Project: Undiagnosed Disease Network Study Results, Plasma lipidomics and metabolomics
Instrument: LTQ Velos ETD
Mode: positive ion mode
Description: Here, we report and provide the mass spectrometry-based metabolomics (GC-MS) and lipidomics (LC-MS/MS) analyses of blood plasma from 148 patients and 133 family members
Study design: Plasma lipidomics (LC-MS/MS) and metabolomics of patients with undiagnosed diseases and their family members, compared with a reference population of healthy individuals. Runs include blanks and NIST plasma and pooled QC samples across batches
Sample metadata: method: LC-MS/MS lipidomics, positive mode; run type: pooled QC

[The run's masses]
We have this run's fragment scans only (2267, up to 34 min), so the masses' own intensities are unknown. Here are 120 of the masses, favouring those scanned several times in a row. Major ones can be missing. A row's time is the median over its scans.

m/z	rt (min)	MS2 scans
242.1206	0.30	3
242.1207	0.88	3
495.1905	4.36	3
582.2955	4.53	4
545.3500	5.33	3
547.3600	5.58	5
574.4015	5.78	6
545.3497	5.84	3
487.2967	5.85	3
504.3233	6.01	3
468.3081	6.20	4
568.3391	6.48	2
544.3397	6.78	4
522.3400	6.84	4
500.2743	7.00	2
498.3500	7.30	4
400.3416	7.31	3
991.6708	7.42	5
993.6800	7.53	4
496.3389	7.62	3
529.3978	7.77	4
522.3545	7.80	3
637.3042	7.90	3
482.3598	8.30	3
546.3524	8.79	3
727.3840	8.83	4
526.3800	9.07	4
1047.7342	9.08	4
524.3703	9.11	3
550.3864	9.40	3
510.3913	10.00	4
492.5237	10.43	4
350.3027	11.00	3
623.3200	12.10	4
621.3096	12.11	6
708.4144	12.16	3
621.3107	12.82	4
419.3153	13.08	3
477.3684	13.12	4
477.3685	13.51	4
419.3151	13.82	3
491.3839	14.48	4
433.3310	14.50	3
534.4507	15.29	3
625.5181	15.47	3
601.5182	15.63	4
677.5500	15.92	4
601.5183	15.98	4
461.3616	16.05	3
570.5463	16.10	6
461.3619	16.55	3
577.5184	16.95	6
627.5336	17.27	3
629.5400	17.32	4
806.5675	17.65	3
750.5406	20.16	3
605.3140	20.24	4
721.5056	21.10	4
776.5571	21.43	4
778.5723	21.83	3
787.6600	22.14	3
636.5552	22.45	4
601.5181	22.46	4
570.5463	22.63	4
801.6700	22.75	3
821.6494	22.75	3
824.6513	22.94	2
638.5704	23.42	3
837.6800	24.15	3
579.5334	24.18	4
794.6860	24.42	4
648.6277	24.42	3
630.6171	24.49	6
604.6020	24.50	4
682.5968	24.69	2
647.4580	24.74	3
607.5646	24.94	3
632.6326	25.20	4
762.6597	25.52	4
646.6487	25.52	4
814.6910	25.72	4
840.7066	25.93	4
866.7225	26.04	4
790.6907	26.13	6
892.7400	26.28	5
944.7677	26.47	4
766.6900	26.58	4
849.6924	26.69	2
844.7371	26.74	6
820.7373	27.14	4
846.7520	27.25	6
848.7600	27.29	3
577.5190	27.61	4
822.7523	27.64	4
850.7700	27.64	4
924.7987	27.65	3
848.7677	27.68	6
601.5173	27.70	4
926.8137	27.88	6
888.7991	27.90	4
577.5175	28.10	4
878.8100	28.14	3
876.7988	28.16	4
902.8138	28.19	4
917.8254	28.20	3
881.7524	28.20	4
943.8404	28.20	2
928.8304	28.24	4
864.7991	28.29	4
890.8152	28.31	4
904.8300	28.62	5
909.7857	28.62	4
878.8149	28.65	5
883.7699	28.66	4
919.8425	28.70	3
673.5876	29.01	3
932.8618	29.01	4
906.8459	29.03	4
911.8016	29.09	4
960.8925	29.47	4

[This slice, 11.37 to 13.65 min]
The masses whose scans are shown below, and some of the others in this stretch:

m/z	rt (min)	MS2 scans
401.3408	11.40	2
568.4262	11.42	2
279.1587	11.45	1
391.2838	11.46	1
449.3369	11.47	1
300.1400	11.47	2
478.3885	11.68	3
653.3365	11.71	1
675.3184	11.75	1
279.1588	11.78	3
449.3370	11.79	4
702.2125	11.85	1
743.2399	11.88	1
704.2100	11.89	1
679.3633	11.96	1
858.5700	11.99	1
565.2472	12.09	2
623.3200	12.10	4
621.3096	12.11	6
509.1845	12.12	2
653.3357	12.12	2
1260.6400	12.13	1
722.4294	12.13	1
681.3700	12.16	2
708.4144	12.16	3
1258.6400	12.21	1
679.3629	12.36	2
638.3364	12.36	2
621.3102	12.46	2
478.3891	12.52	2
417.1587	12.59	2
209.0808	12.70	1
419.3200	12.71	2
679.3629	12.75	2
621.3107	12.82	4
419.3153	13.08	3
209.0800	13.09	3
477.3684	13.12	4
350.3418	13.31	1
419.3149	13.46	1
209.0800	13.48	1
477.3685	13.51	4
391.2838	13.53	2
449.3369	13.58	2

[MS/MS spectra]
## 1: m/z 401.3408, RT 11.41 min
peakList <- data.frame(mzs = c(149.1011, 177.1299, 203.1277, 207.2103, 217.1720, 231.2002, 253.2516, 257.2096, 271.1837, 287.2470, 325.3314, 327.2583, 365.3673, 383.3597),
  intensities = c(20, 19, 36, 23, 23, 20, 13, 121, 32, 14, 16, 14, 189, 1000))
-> Composition C27H45O2+; not identified further. This scan alone may not settle the call. Much of the strong signal is not assigned to this ion.

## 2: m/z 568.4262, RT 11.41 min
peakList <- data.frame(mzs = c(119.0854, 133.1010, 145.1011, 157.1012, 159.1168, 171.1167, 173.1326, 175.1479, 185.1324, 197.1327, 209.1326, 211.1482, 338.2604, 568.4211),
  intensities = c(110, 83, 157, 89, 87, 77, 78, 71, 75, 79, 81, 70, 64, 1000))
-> Ranked ion formulas (unconfirmed): C36H59NO2P+ 0.13. Small ions: 173.1326 C13H17+, 171.1167 C13H15+, 159.1168 C12H15+, 157.1012 C12H13+, 145.1011 C11H13+, 133.1010 C10H13+, 119.0854 C9H11+.

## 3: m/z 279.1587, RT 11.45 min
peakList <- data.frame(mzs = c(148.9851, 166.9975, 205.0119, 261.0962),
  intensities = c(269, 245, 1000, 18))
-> Best ion formula, uncertain: C16H23O4+. Much of the strong signal is not assigned to this ion.

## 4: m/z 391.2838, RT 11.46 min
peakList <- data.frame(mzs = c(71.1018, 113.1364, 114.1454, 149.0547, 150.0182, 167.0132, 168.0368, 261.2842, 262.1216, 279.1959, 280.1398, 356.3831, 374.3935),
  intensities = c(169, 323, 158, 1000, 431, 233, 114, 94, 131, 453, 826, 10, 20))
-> Best ion formula, uncertain: C24H39O4+. Much of the strong signal is not assigned to this ion.

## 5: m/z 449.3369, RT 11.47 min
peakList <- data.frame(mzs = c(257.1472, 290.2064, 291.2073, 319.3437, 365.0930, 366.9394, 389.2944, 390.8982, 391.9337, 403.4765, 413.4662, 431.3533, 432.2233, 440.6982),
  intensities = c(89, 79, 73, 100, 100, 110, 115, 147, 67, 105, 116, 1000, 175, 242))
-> Best ion formula, uncertain: C26H45N2O4+. This scan alone may not settle the call. Much of the strong signal is not assigned to this ion.

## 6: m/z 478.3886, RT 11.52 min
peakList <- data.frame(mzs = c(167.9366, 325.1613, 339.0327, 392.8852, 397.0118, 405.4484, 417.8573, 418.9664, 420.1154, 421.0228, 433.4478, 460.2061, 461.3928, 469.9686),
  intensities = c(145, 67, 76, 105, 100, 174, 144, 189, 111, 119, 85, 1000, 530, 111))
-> Best ion formula, uncertain: C29H52NO4+. Much of the strong signal is not assigned to this ion.

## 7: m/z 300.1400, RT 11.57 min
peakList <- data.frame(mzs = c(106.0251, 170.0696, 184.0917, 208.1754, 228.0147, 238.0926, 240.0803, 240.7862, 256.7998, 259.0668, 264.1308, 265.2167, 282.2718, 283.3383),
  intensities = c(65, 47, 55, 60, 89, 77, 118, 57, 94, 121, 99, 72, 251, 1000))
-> Best ion formula, uncertain: C10H18N7O4+. This scan alone may not settle the call.

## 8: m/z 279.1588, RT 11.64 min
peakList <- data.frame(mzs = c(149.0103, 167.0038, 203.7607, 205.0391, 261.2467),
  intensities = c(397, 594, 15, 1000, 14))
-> Composition C16H23O4+; not identified further. This scan alone may not settle the call. Much of the strong signal is not assigned to this ion.

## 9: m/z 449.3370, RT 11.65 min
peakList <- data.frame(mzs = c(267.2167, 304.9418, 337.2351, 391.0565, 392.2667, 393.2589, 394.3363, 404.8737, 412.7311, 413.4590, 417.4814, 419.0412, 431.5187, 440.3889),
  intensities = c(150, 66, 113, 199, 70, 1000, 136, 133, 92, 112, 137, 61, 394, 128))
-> Best ion formula, uncertain: C26H45N2O4+. This scan alone may not settle the call. Much of the strong signal is not assigned to this ion.

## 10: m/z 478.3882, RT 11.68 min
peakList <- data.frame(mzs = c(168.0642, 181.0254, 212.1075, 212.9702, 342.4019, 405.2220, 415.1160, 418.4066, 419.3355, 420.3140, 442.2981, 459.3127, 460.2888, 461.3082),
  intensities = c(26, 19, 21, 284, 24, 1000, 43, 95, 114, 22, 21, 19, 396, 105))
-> Best ion formula, uncertain: C29H52NO4+. This scan alone may not settle the call. Much of the strong signal is not assigned to this ion.

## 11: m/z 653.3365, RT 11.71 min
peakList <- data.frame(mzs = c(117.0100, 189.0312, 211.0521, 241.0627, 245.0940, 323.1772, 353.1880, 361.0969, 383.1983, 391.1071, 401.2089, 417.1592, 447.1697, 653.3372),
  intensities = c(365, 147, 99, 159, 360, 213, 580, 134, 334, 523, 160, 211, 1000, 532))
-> Best ion formula, uncertain: C34H55O8P2+.
Assigned peaks: 189.0312 = C7H10O4P+; 211.0521 = C10H12O3P+; 241.0627 = C11H14O4P+; 245.0940 = C11H18O4P+; 323.1772 = C18H28O3P+; 353.1880 = C19H30O4P+; 361.0969 = C15H23O6P2+; 383.1983 = C20H32O5P+; 391.1071 = C16H25O7P2+; 417.1592 = C19H31O6P2+; 447.1697 = C20H33O7P2+; 653.3372 = C34H55O8P2+ precursor

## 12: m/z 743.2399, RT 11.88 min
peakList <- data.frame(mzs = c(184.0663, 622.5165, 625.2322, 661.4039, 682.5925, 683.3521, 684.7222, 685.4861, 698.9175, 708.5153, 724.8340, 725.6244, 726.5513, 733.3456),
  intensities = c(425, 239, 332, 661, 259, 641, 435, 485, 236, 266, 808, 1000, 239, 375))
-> Best ion formula, uncertain: C33H43O19+. This scan alone may not settle the call. Much of the strong signal is not assigned to this ion.

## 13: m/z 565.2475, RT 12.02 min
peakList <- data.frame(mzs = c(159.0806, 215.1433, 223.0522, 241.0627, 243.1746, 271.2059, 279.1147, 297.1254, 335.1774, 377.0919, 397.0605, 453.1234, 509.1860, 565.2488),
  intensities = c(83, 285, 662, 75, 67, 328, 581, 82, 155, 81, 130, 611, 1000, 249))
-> Best ion formula, uncertain: C29H43O7P2+.
Assigned peaks: 159.0806 = C11H11O+; 215.1433 = C15H19O+; 223.0522 = C11H12O3P+; 241.0627 = C11H14O4P+; 243.1746 = C17H23O+; 271.2059 = C19H27O+; 279.1147 = C15H20O3P+; 297.1254 = C15H22O4P+; 335.1774 = C19H28O3P+; 377.0919 = C15H23O7P2+; 397.0605 = C17H19O7P2+; 453.1234 = C21H27O7P2+; 509.1860 = C25H35O7P2+ loss of C4H8; 565.2488 = C29H43O7P2+ precursor

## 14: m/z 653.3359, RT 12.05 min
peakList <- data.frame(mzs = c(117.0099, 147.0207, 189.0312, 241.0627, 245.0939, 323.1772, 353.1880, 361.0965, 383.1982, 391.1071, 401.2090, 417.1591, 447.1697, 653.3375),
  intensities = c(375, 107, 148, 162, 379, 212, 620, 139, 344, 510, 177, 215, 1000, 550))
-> Best ion formula, uncertain: C34H55O8P2+.
Assigned peaks: 147.0207 = C5H8O3P+; 189.0312 = C7H10O4P+; 241.0627 = C11H14O4P+; 245.0939 = C11H18O4P+; 323.1772 = C18H28O3P+; 353.1880 = C19H30O4P+; 361.0965 = C15H23O6P2+; 383.1982 = C20H32O5P+; 391.1071 = C16H25O7P2+; 417.1591 = C19H31O6P2+; 447.1697 = C20H33O7P2+; 653.3375 = C34H55O8P2+ precursor

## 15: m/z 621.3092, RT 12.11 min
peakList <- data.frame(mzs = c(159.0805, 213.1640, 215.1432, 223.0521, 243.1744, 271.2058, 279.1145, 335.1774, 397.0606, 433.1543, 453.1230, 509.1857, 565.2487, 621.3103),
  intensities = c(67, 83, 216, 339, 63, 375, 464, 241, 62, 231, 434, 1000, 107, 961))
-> Ion C33H51O7P2+, likely [M+H]+ of C33H50O7P2; structure open.
Assigned peaks: 159.0805 = C11H11O+; 213.1640 = C16H21+; 215.1432 = C15H19O+; 223.0521 = C11H12O3P+; 243.1744 = C17H23O+; 271.2058 = C19H27O+; 279.1145 = C15H20O3P+; 335.1774 = C19H28O3P+; 397.0606 = C17H19O7P2+; 433.1543 = C19H31O7P2+; 453.1230 = C21H27O7P2+; 509.1857 = C25H35O7P2+; 565.2487 = C29H43O7P2+ loss of C4H8; 621.3103 = C33H51O7P2+ precursor

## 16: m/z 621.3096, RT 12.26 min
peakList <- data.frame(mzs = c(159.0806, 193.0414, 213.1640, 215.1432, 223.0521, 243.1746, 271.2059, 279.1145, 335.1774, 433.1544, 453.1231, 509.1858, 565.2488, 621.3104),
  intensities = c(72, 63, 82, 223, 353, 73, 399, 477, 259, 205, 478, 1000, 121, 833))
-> Ion C33H51O7P2+, likely [M+H]+ of C33H50O7P2; structure open. Class: Benzene and substituted derivatives.
Assigned peaks: 159.0806 = C11H11O+; 213.1640 = C16H21+; 215.1432 = C15H19O+; 223.0521 = C11H12O3P+; 243.1746 = C17H23O+; 271.2059 = C19H27O+; 279.1145 = C15H20O3P+; 335.1774 = C19H28O3P+; 433.1544 = C19H31O7P2+; 453.1231 = C21H27O7P2+; 509.1858 = C25H35O7P2+; 565.2488 = C29H43O7P2+ loss of C4H8; 621.3104 = C33H51O7P2+ precursor

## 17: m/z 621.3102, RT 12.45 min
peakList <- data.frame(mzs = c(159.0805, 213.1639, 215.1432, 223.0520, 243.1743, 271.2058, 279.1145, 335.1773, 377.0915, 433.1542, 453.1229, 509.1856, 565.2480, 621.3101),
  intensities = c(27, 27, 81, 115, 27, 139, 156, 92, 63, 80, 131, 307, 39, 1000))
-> Ion C33H51O7P2+, likely [M+H]+ of C33H50O7P2; structure open. Class: Benzene and substituted derivatives.
Assigned peaks: 159.0805 = C11H11O+; 213.1639 = C16H21+; 215.1432 = C15H19O+; 223.0520 = C11H12O3P+; 243.1743 = C17H23O+; 271.2058 = C19H27O+; 279.1145 = C15H20O3P+; 335.1773 = C19H28O3P+; 377.0915 = C15H23O7P2+; 433.1542 = C19H31O7P2+; 453.1229 = C21H27O7P2+; 509.1856 = C25H35O7P2+; 565.2480 = C29H43O7P2+ loss of C4H8; 621.3101 = C33H51O7P2+ precursor

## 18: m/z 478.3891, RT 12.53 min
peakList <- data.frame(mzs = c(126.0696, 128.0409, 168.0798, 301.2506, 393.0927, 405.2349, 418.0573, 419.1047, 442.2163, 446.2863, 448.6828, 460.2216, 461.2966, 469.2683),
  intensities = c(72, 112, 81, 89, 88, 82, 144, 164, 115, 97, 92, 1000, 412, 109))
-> Best ion formula, uncertain: C29H52NO4+. This scan alone may not settle the call. Much of the strong signal is not assigned to this ion.

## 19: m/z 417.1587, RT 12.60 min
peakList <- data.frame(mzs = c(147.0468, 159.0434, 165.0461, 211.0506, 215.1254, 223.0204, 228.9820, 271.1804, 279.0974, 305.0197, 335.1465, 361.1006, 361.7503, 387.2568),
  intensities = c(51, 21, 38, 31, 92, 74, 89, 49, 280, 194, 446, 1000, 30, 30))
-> Best ion formula, uncertain: C19H31O6P2+. This scan alone may not settle the call. Much of the strong signal is not assigned to this ion.

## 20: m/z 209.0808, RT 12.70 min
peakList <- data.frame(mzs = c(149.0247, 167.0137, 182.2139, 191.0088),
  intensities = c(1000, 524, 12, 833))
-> Best ion formula, uncertain: C11H13O4+. This scan alone may not settle the call. Much of the strong signal is not assigned to this ion.

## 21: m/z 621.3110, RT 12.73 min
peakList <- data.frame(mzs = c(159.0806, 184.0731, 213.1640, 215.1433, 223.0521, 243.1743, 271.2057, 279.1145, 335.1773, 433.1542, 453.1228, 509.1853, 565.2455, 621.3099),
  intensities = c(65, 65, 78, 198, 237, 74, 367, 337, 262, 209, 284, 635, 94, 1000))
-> Ion C33H51O7P2+, likely [M+H]+ of C33H50O7P2; structure open. Class: Benzene and substituted derivatives.
Assigned peaks: 159.0806 = C11H11O+; 213.1640 = C16H21+; 215.1433 = C15H19O+; 223.0521 = C11H12O3P+; 243.1743 = C17H23O+; 271.2057 = C19H27O+; 279.1145 = C15H20O3P+; 335.1773 = C19H28O3P+; 433.1542 = C19H31O7P2+; 453.1228 = C21H27O7P2+; 509.1853 = C25H35O7P2+; 565.2455 = C29H43O7P2+ loss of C4H8; 621.3099 = C33H51O7P2+ precursor

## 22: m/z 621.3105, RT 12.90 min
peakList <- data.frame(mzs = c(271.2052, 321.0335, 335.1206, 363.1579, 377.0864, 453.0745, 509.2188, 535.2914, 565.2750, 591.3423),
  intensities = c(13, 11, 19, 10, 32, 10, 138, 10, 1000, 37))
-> Composition C33H51O7P2+; not identified further. This scan alone may not settle the call. Much of the strong signal is not assigned to this ion.

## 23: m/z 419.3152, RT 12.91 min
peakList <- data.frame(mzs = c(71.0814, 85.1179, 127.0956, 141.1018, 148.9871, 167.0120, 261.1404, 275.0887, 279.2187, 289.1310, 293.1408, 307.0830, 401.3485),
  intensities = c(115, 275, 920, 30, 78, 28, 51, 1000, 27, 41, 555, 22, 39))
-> Best ion formula, uncertain: C26H43O4+. This scan alone may not settle the call. Much of the strong signal is not assigned to this ion.

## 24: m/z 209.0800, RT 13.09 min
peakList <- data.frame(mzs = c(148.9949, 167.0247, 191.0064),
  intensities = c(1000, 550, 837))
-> Best ion formula, uncertain: C11H13O4+. This scan alone may not settle the call. Much of the strong signal is not assigned to this ion.

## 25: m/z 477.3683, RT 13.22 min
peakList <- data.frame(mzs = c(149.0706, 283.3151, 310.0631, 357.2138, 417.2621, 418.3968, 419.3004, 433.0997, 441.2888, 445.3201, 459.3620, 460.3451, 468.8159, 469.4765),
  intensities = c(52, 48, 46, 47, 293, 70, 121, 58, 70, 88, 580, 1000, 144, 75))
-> Best ion formula, uncertain: C28H49N2O4+. This scan alone may not settle the call.

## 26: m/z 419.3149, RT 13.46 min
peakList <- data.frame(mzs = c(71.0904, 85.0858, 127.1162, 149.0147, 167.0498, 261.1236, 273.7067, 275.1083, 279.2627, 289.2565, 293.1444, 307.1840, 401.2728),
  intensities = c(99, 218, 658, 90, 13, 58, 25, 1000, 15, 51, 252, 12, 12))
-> Composition C26H43O4+; not identified further. This scan alone may not settle the call. Much of the strong signal is not assigned to this ion.

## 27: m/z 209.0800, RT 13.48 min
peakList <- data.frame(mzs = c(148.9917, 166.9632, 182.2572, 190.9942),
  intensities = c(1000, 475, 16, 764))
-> Best ion formula, uncertain: C11H13O4+. This scan alone may not settle the call. Much of the strong signal is not assigned to this ion.

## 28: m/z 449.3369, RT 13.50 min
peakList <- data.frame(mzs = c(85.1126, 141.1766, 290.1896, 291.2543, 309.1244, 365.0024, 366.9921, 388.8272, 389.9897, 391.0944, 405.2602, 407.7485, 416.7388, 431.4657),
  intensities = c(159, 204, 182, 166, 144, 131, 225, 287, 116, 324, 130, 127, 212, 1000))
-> Best ion formula, uncertain: C26H45N2O4+. This scan alone may not settle the call. Much of the strong signal is not assigned to this ion.

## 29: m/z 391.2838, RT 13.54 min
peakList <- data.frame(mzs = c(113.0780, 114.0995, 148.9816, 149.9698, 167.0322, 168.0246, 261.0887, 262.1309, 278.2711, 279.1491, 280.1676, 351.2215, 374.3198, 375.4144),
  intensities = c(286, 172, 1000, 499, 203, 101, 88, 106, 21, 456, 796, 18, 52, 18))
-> Best ion formula, uncertain: C24H39O4+. Much of the strong signal is not assigned to this ion.

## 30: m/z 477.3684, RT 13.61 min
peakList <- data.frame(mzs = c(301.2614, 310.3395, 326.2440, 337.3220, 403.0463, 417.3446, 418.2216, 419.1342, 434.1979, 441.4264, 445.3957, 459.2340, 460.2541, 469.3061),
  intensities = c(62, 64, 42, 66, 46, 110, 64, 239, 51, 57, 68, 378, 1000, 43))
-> Best ion formula, uncertain: C28H49N2O4+. This scan alone may not settle the call. Much of the strong signal is not assigned to this ion.

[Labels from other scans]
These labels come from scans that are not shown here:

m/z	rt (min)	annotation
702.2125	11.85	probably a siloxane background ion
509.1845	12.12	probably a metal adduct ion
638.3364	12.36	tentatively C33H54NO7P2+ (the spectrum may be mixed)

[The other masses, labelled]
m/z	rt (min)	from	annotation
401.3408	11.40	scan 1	probably C27H45O2+ (the spectrum may be mixed)
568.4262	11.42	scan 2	unlabelled
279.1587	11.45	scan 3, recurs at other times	tentatively C16H23O4+ (the spectrum may be mixed) (perhaps background, or a peak's tail)
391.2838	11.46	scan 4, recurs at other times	tentatively C24H39O4+ (the spectrum may be mixed) (perhaps background, or a peak's tail)
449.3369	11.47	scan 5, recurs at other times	tentatively C26H45N2O4+ (the spectrum may be mixed) (perhaps background, or a peak's tail)
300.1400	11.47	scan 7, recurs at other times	tentatively C10H18N7O4+ (perhaps background, or a peak's tail)
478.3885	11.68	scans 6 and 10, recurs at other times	tentatively C29H52NO4+ (the spectrum may be mixed) (perhaps background, or a peak's tail)
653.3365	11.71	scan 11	tentatively C34H55O8P2+
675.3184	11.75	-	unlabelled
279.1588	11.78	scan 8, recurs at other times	probably C16H23O4+ (the spectrum may be mixed) (perhaps background, or a peak's tail)
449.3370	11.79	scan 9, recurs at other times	tentatively C26H45N2O4+ (the spectrum may be mixed) (perhaps background, or a peak's tail)
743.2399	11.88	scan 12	tentatively C33H43O19+ (the spectrum may be mixed)
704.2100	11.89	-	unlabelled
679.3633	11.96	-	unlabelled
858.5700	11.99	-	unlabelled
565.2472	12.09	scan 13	tentatively C29H43O7P2+
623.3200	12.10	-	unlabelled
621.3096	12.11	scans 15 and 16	probably C33H50O7P2 [M+H]+
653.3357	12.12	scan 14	tentatively C34H55O8P2+
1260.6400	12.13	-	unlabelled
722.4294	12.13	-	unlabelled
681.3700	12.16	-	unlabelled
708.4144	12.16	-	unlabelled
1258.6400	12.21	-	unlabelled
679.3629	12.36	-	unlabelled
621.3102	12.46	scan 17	probably C33H50O7P2 [M+H]+
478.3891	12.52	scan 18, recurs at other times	tentatively C29H52NO4+ (the spectrum may be mixed) (perhaps background, or a peak's tail)
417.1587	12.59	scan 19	tentatively C19H31O6P2+ (the spectrum may be mixed)
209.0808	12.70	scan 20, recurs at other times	tentatively C11H13O4+ (the spectrum may be mixed) (perhaps background, or a peak's tail)
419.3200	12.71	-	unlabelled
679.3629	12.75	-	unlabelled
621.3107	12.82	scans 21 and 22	probably C33H50O7P2 [M+H]+
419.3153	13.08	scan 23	tentatively C26H43O4+ (the spectrum may be mixed)
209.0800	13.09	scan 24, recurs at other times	tentatively C11H13O4+ (the spectrum may be mixed) (perhaps background, or a peak's tail)
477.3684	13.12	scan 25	tentatively C28H49N2O4+
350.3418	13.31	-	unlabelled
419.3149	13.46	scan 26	probably C26H43O4+ (the spectrum may be mixed)
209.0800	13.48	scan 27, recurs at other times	tentatively C11H13O4+ (the spectrum may be mixed) (perhaps background, or a peak's tail)
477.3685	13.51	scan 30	tentatively C28H49N2O4+ (the spectrum may be mixed)
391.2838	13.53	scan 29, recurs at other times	tentatively C24H39O4+ (the spectrum may be mixed) (perhaps background, or a peak's tail)
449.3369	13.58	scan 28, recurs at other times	tentatively C26H45N2O4+ (the spectrum may be mixed) (perhaps background, or a peak's tail)